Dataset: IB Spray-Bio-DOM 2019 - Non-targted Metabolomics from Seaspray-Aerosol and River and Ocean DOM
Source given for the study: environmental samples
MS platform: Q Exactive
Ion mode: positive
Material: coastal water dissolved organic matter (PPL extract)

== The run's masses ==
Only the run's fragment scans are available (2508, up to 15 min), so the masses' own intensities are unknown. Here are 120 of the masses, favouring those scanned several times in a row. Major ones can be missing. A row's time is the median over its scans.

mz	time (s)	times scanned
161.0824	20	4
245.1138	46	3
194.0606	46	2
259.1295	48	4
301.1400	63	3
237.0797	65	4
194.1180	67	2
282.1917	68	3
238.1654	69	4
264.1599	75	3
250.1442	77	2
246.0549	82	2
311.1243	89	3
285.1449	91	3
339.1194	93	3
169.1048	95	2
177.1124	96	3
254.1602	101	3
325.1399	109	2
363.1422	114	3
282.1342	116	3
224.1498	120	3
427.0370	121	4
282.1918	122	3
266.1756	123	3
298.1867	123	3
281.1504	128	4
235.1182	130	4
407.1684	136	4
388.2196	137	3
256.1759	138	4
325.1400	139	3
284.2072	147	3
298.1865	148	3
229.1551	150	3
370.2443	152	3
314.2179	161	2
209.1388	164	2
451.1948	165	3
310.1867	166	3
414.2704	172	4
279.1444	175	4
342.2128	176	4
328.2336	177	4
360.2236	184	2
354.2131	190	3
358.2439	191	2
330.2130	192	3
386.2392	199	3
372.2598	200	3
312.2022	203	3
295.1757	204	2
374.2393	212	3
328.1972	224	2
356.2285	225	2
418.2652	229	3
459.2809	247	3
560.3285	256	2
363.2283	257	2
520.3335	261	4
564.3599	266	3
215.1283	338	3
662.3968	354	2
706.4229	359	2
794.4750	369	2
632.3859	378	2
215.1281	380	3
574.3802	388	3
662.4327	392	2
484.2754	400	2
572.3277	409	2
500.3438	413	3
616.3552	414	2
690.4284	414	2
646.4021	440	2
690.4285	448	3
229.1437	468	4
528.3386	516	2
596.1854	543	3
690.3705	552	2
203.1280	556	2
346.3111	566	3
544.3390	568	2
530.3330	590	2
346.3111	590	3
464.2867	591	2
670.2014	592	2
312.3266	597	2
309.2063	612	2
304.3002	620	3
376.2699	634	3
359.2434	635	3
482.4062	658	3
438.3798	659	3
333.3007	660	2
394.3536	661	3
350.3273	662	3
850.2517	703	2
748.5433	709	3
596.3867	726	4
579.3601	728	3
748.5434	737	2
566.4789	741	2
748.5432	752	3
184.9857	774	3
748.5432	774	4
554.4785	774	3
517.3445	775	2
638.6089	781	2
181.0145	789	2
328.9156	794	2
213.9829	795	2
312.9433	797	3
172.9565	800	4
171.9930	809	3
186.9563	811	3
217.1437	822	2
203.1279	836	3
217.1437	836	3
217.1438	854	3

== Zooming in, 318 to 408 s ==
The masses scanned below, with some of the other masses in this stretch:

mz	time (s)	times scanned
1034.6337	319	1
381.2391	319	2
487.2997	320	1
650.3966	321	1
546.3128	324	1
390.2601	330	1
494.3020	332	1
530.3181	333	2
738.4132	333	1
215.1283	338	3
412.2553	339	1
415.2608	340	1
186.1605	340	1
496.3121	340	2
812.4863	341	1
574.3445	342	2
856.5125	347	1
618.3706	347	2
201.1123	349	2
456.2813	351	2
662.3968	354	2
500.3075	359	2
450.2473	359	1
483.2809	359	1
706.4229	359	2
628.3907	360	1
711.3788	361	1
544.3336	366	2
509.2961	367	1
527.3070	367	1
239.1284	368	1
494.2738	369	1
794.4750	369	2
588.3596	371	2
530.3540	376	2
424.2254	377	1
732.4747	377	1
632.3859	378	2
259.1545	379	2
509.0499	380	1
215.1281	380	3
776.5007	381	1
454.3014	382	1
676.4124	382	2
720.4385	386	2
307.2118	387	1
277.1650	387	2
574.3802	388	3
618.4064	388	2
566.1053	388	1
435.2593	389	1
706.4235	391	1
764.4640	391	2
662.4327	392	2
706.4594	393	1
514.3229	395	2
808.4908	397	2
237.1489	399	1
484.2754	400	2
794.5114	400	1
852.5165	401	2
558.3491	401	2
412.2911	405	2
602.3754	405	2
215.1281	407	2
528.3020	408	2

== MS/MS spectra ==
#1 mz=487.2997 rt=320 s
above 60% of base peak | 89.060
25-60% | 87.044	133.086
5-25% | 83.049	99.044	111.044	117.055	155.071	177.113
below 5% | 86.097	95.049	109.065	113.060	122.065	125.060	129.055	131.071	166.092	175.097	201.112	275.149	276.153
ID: Small ions: 155.071 C8H11O3+, 111.044 C6H7O2+, 99.044 C5H7O2+, 89.060 C4H9O2+, 87.044 C4H7O2+. Commonly read as 89.060 (polyethylene glycol unit), though other structures fit. No confident formula. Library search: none.

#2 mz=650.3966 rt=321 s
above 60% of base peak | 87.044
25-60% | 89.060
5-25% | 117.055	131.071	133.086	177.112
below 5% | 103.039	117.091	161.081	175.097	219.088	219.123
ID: Fragments: 177.112 C8H17O4+, 117.055 C5H9O3+, 89.060 C4H9O2+, 87.044 C4H7O2+. [M+NH4]+ of C28H56O15, probably CC(=O)OCCOCCOCCOCCOCCOCCOCCOCCOCCOCCOCCOCCOCCO. (p = 0.74).
Ranked candidates for C28H56O15 [M+NH4]+:
CC(=O)OCCOCCOCCOCCOCCOCCOCCOCCOCCOCCOCCOCCOCCO (74%)
not listed (26%)

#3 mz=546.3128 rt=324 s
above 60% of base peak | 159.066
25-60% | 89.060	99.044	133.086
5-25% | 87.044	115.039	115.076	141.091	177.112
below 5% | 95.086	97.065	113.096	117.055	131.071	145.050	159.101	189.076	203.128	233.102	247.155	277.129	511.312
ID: Likely formula C23H44O13 ([M+NH4]+, ion C23H48NO13+). This scan alone may not settle the call. (p = 0.88).
Ranked candidates for C23H44O13 [M+NH4]+:
COC(=O)CCOCCOCCOCCOCCOCCOCCOCCOCCOCC(=O)OC (30%)
COC(=O)CCOCCOCCOCCOCCOCCOCCOCCOCCOCCC(=O)O (8%)
COC(=O)COCCOCCOCCOCCOCCOCCOCCOCCOCCOC(C)=O (4%)
O=CCOCCOCCOCCOCCOCCOCCOCCOCCOCCOCCC(=O)O (3%)
not listed (55%)

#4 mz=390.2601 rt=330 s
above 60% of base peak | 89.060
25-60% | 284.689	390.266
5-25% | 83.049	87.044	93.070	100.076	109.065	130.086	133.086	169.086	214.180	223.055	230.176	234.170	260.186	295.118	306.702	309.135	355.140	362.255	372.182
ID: Small ions: 130.086 C6H12NO2+, 109.065 C7H9O+, 89.060 C4H9O2+, 87.044 C4H7O2+, 83.049 C5H7O+. Commonly read as 89.060 (polyethylene glycol unit), though other structures fit. Formula candidates: C18H36N3O6+, score 0.16. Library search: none.

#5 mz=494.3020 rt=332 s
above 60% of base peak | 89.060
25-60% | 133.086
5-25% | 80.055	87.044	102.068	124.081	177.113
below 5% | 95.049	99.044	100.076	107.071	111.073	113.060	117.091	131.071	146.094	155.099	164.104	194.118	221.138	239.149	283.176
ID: Small ions: 89.060 C4H9O2+, 87.044 C4H7O2+. Commonly read as 89.060 (polyethylene glycol unit), though other structures fit. No confident formula. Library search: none.

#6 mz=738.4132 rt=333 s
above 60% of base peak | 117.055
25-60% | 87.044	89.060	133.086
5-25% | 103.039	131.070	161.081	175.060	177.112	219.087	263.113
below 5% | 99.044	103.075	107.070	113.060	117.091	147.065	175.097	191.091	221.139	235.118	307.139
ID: Fragments: 117.055 C5H9O3+, 89.060 C4H9O2+, 87.044 C4H7O2+. Tentatively COC(=O)COCCOCCOCCOCCOCCOCCOCCOCCOCCOCCOCCOCCOCCOCC(=O)O (C31H60O18, [M+NH4]+). (p = 0.53).
Ranked candidates for C31H60O18 [M+NH4]+:
COC(=O)COCCOCCOCCOCCOCCOCCOCCOCCOCCOCCOCCOCCOCCOCC(=O)O (53%)
not listed (47%)

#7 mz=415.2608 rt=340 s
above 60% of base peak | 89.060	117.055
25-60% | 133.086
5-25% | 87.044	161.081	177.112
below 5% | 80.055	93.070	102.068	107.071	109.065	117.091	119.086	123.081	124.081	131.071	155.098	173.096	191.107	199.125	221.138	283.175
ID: Small ions: 161.081 C7H13O4+, 117.055 C5H9O3+, 89.060 C4H9O2+, 87.044 C4H7O2+. Commonly read as 89.060 (polyethylene glycol unit), though other structures fit. Formula candidates: C22H40O5P+, score 0.60. The first would be C22H39O5P as [M+H]+. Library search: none.

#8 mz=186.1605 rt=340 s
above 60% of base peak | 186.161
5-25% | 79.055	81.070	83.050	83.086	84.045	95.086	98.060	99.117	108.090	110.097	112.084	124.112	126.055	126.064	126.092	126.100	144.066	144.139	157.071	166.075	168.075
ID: Fragment formulas: 126.092 C7H12NO+, 124.112 C8H14N+, 99.117 C7H15+, 98.060 C5H8NO+, 95.086 C7H11+, 84.045 C4H6NO+. Ion formula probably C9H20N3O+. (p = 0.65)

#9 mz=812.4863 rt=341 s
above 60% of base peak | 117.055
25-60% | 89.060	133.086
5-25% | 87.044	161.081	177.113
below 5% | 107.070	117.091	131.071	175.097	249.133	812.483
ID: Fragments: 177.113 C8H17O4+, 161.081 C7H13O4+, 117.055 C5H9O3+, 89.060 C4H9O2+, 87.044 C4H7O2+. Tentatively COC(=O)COCCOCCOCCOCCOCCOCCOCCOCCOCCOCCOCCOCCOCCOCCOCCOCCO (C35H70O19, [M+NH4]+). (p = 0.64).
Ranked candidates for C35H70O19 [M+NH4]+:
COC(=O)COCCOCCOCCOCCOCCOCCOCCOCCOCCOCCOCCOCCOCCOCCOCCOCCO (64%)
O=C(O)CCOCCOCCOCCOCCOCCOCCOCCOCCOCCOCCOCCOCCOCCOCCOCCOCCO (4%)
not listed (32%)

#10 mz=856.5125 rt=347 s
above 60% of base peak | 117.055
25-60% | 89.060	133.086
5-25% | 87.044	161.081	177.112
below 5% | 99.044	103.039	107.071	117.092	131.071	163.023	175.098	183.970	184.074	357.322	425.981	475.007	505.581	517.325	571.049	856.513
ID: Peaks explained: 117.055 C5H9O3+, 89.060 C4H9O2+, 87.044 C4H7O2+. Tentatively COC(=O)COCCOCCOCCOCCOCCOCCOCCOCCOCCOCCOCCOCCOCCOCCOCCOCCOCCO (C37H74O20, [M+NH4]+). (p = 0.51).
Ranked candidates for C37H74O20 [M+NH4]+:
COC(=O)COCCOCCOCCOCCOCCOCCOCCOCCOCCOCCOCCOCCOCCOCCOCCOCCOCCO (51%)
O=C(O)CCOCCOCCOCCOCCOCCOCCOCCOCCOCCOCCOCCOCCOCCOCCOCCOCCOCCO (7%)
not listed (42%)

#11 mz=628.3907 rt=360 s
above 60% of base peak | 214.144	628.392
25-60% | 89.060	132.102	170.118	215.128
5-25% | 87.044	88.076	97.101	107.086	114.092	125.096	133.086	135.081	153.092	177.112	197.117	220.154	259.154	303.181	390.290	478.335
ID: Small ions: 170.118 C9H16NO2+, 132.102 C6H14NO2+, 114.092 C6H12NO+, 89.060 C4H9O2+, 88.076 C4H10NO+. Commonly read as 89.060 (polyethylene glycol unit), though other structures fit. No confident formula. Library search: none.

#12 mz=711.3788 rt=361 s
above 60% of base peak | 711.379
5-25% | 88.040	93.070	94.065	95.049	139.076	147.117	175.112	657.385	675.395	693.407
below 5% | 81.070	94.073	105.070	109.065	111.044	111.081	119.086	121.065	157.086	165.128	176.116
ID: Likely formula C31H60O16 ([M+Na]+, ion C31H60NaO16+). Another ion of the same compound would help confirm this. (p = 0.83)

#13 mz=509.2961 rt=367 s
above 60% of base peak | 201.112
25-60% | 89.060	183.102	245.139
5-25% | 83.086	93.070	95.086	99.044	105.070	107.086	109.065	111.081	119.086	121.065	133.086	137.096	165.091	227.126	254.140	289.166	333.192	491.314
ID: Fragment formulas: 201.112 C10H17O4+, 89.060 C4H9O2+. Likely formula C24H44O11 ([M+H]+, ion C24H45O11+). (p = 0.72)

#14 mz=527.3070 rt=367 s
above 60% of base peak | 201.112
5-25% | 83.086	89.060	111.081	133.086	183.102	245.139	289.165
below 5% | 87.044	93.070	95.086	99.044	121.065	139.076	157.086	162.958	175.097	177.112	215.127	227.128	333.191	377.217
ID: Assigned ions: 245.139 C12H21O5+, 201.112 C10H17O4+. [M+H]+ of C24H46O12, probably O=C(CCCCCCC(=O)OCCOCCOCCOCCO)OCCOCCOCCOCCO. (p = 0.74).
Ranked candidates for C24H46O12 [M+H]+:
O=C(CCCCCCC(=O)OCCOCCOCCOCCO)OCCOCCOCCOCCO (74%)
not listed (26%)

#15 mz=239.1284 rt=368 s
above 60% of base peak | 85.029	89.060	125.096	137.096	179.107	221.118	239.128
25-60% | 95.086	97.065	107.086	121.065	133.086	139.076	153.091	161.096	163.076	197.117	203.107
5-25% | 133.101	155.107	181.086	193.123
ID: Mass differences fit H2O to 221.118, C2H2O to 197.117, C2H4O2 to 179.107, C5H8O4 to 107.086. Likely formula C13H18O4 ([M+H]+, ion C13H19O4+). This scan alone may not settle the call. (p = 0.89)

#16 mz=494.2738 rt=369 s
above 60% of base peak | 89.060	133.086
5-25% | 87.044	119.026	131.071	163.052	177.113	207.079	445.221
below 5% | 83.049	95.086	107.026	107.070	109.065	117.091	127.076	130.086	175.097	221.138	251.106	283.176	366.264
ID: Small ions: 131.071 C6H11O3+, 89.060 C4H9O2+, 87.044 C4H7O2+. Commonly read as 89.060 (polyethylene glycol unit), though other structures fit. No confident formula. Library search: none.

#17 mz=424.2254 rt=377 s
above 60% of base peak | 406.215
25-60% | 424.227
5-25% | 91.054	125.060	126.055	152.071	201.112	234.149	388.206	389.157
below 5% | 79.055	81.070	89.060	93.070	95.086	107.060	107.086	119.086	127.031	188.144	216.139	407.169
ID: Mass differences fit H2O to 406.215. Fragments: 406.215 C23H33ClNO3+, 152.071 C8H10NO2+. Likely formula C23H34ClNO4 ([M+H]+, ion C23H35ClNO4+). (p = 0.87)

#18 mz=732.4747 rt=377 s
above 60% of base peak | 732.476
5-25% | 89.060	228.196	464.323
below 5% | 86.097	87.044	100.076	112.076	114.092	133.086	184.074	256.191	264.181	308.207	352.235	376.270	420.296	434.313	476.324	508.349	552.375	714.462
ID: Small ions: 114.092 C6H12NO+, 112.076 C6H10NO+, 100.076 C5H10NO+, 89.060 C4H9O2+, 87.044 C4H7O2+. Commonly read as 89.060 (polyethylene glycol unit), though other structures fit. No confident formula. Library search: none.

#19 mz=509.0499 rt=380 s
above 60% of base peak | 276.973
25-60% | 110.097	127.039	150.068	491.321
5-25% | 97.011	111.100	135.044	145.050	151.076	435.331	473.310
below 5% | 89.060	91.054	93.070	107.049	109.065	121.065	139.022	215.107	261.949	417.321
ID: Small ions: 151.076 C9H11O2+, 145.050 C6H9O4+, 127.039 C6H7O3+, 110.097 C7H12N+. No confident formula. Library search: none.

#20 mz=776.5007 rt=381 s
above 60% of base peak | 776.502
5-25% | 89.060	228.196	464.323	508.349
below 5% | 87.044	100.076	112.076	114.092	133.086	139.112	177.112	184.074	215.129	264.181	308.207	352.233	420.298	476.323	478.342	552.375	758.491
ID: Mass differences fit H2O to 758.491. Small ions: 114.092 C6H12NO+, 112.076 C6H10NO+, 100.076 C5H10NO+, 89.060 C4H9O2+, 87.044 C4H7O2+. Commonly read as 89.060 (polyethylene glycol unit), though other structures fit. No confident formula. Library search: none.

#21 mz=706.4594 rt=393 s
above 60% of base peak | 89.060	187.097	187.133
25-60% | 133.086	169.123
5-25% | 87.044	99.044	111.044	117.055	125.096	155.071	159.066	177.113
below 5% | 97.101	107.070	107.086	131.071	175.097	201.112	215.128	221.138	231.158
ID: Assigned product ions: 187.133 C10H19O3+, 187.097 C9H15O4+. Likely formula C32H64O15 ([M+NH4]+, ion C32H68NO15+). (p = 0.87). Class: Fatty Acyls.
Ranked candidates for C32H64O15 [M+NH4]+:
O=C(CCCCCCCO)OCCOCCOCCOCCOCCOCCOCCOCCOCCOCCOCCOCCO (in silico) (19%)
not listed (81%)

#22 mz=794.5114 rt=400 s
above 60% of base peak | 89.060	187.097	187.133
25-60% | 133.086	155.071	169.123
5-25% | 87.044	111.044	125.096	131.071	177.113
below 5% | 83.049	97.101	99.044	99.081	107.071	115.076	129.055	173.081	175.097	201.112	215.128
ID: Small ions: 169.123 C10H17O2+, 155.071 C8H11O3+, 111.044 C6H7O2+, 89.060 C4H9O2+, 87.044 C4H7O2+. Commonly read as 89.060 (polyethylene glycol unit), though other structures fit. No confident formula. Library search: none.

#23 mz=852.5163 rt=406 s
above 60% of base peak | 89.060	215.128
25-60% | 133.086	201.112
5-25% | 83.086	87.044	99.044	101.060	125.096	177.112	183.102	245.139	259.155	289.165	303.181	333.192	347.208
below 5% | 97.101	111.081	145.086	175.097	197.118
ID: Assigned ions: 259.155 C13H23O5+, 215.128 C11H19O4+, 201.112 C10H17O4+, 89.060 C4H9O2+. Ion formula probably C38H78NO19+. (p = 0.55)

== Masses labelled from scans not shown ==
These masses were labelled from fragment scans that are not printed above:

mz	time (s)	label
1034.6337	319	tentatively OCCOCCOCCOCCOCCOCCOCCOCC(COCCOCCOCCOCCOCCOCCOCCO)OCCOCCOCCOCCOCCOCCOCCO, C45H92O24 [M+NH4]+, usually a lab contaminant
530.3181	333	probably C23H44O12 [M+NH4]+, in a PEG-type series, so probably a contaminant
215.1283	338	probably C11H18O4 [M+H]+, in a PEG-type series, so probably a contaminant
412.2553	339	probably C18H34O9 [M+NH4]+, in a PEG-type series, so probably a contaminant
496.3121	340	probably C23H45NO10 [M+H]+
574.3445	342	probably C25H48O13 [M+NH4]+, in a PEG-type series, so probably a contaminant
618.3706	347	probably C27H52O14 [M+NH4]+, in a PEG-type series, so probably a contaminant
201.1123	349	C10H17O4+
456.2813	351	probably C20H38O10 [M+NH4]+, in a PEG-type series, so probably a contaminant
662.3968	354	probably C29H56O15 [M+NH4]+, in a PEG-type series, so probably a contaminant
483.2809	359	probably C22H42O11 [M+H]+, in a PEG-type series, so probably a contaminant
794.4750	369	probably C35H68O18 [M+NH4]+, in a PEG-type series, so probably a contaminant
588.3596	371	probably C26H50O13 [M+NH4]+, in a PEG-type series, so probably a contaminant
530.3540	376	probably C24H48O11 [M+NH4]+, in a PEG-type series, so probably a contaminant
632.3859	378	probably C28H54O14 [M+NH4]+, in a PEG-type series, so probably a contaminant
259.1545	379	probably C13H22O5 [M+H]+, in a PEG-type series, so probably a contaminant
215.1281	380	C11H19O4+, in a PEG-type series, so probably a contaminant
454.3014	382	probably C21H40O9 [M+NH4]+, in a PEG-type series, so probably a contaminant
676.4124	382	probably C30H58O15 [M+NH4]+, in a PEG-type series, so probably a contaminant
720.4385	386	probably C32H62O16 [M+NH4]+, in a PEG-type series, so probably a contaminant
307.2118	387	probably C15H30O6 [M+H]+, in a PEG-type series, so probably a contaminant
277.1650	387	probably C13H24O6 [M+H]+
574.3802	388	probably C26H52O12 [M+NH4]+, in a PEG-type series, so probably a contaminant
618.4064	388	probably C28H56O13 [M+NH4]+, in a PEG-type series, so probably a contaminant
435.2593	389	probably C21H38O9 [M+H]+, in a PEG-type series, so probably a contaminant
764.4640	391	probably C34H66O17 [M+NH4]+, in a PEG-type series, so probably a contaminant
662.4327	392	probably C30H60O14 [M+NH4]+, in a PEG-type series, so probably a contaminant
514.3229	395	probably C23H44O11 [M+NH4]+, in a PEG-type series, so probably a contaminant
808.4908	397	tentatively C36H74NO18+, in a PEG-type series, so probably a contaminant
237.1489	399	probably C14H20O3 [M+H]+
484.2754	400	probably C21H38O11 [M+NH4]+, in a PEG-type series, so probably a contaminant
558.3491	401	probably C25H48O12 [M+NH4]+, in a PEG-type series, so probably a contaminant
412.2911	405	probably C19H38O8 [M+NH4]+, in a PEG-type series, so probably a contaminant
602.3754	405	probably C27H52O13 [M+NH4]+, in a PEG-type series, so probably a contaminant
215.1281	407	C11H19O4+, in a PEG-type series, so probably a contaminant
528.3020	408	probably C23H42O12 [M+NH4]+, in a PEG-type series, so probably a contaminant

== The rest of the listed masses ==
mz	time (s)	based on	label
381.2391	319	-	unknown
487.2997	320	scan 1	unknown
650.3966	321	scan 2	likely CC(=O)OCCOCCOCCOCCOCCOCCOCCOCCOCCOCCOCCOCCOCCO, C28H56O15 [M+NH4]+, usually a lab contaminant
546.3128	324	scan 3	probably C23H44O13 [M+NH4]+
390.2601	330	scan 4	unknown
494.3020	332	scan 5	unknown
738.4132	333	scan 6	tentatively COC(=O)COCCOCCOCCOCCOCCOCCOCCOCCOCCOCCOCCOCCOCCOCC(=O)O, C31H60O18 [M+NH4]+, usually a lab contaminant
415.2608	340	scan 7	unknown
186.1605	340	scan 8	tentatively C9H20N3O+
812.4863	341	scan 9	tentatively COC(=O)COCCOCCOCCOCCOCCOCCOCCOCCOCCOCCOCCOCCOCCOCCOCCOCCO, C35H70O19 [M+NH4]+, usually a lab contaminant
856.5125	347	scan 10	tentatively COC(=O)COCCOCCOCCOCCOCCOCCOCCOCCOCCOCCOCCOCCOCCOCCOCCOCCOCCO, C37H74O20 [M+NH4]+, usually a lab contaminant
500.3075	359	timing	probably [M+NH4]+ of the molecule that gives 483.2809 (C22H42O11), in a PEG-type series, so probably a contaminant
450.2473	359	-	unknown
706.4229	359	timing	probably [M+NH4]+ of the molecule that gives 711.3788 (C31H60O16)
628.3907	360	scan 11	unknown
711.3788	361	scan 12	probably C31H60O16 [M+Na]+
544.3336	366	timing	probably [M+NH4]+ of the molecule that gives 527.3070 (likely O=C(CCCCCCC(=O)OCCOCCOCCOCCO)OCCOCCOCCOCCO), usually a lab contaminant
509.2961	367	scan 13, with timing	probably [M+H-H2O]+ of the molecule that gives 527.3070 (likely O=C(CCCCCCC(=O)OCCOCCOCCOCCO)OCCOCCOCCOCCO), usually a lab contaminant
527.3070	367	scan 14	likely O=C(CCCCCCC(=O)OCCOCCOCCOCCO)OCCOCCOCCOCCO, C24H46O12 [M+H]+, usually a lab contaminant
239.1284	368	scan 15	probably C13H18O4 [M+H]+
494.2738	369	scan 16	unknown
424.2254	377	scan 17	probably C23H34ClNO4 [M+H]+
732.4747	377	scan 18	unknown
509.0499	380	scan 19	unknown
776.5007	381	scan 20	unknown
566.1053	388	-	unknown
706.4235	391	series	likely a PEG-type polymer or detergent, in a series 44.026 Da apart in neutral mass
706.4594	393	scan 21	probably C32H64O15 [M+NH4]+, in a PEG-type series, so probably a contaminant
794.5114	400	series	likely a PEG-type polymer or detergent, in a series 44.026 Da apart in neutral mass
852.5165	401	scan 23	tentatively C38H78NO19+, in a PEG-type series, so probably a contaminant

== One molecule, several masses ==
- At 359 s, 2 masses probably come from one molecule, C22H42O11, in a PEG-type series, so probably a contaminant: 483.2809 [M+H]+ and 500.3075 [M+NH4]+.
- At 361 s, 2 masses probably come from one molecule, C31H60O16: 711.3788 [M+Na]+ and 706.4229 [M+NH4]+.
- At 367 s, 3 masses probably come from one molecule, likely O=C(CCCCCCC(=O)OCCOCCOCCOCCO)OCCOCCOCCOCCO (C24H46O12), usually a lab contaminant: 527.3070 [M+H]+, 544.3336 [M+NH4]+ and 509.2961 [M+H-H2O]+.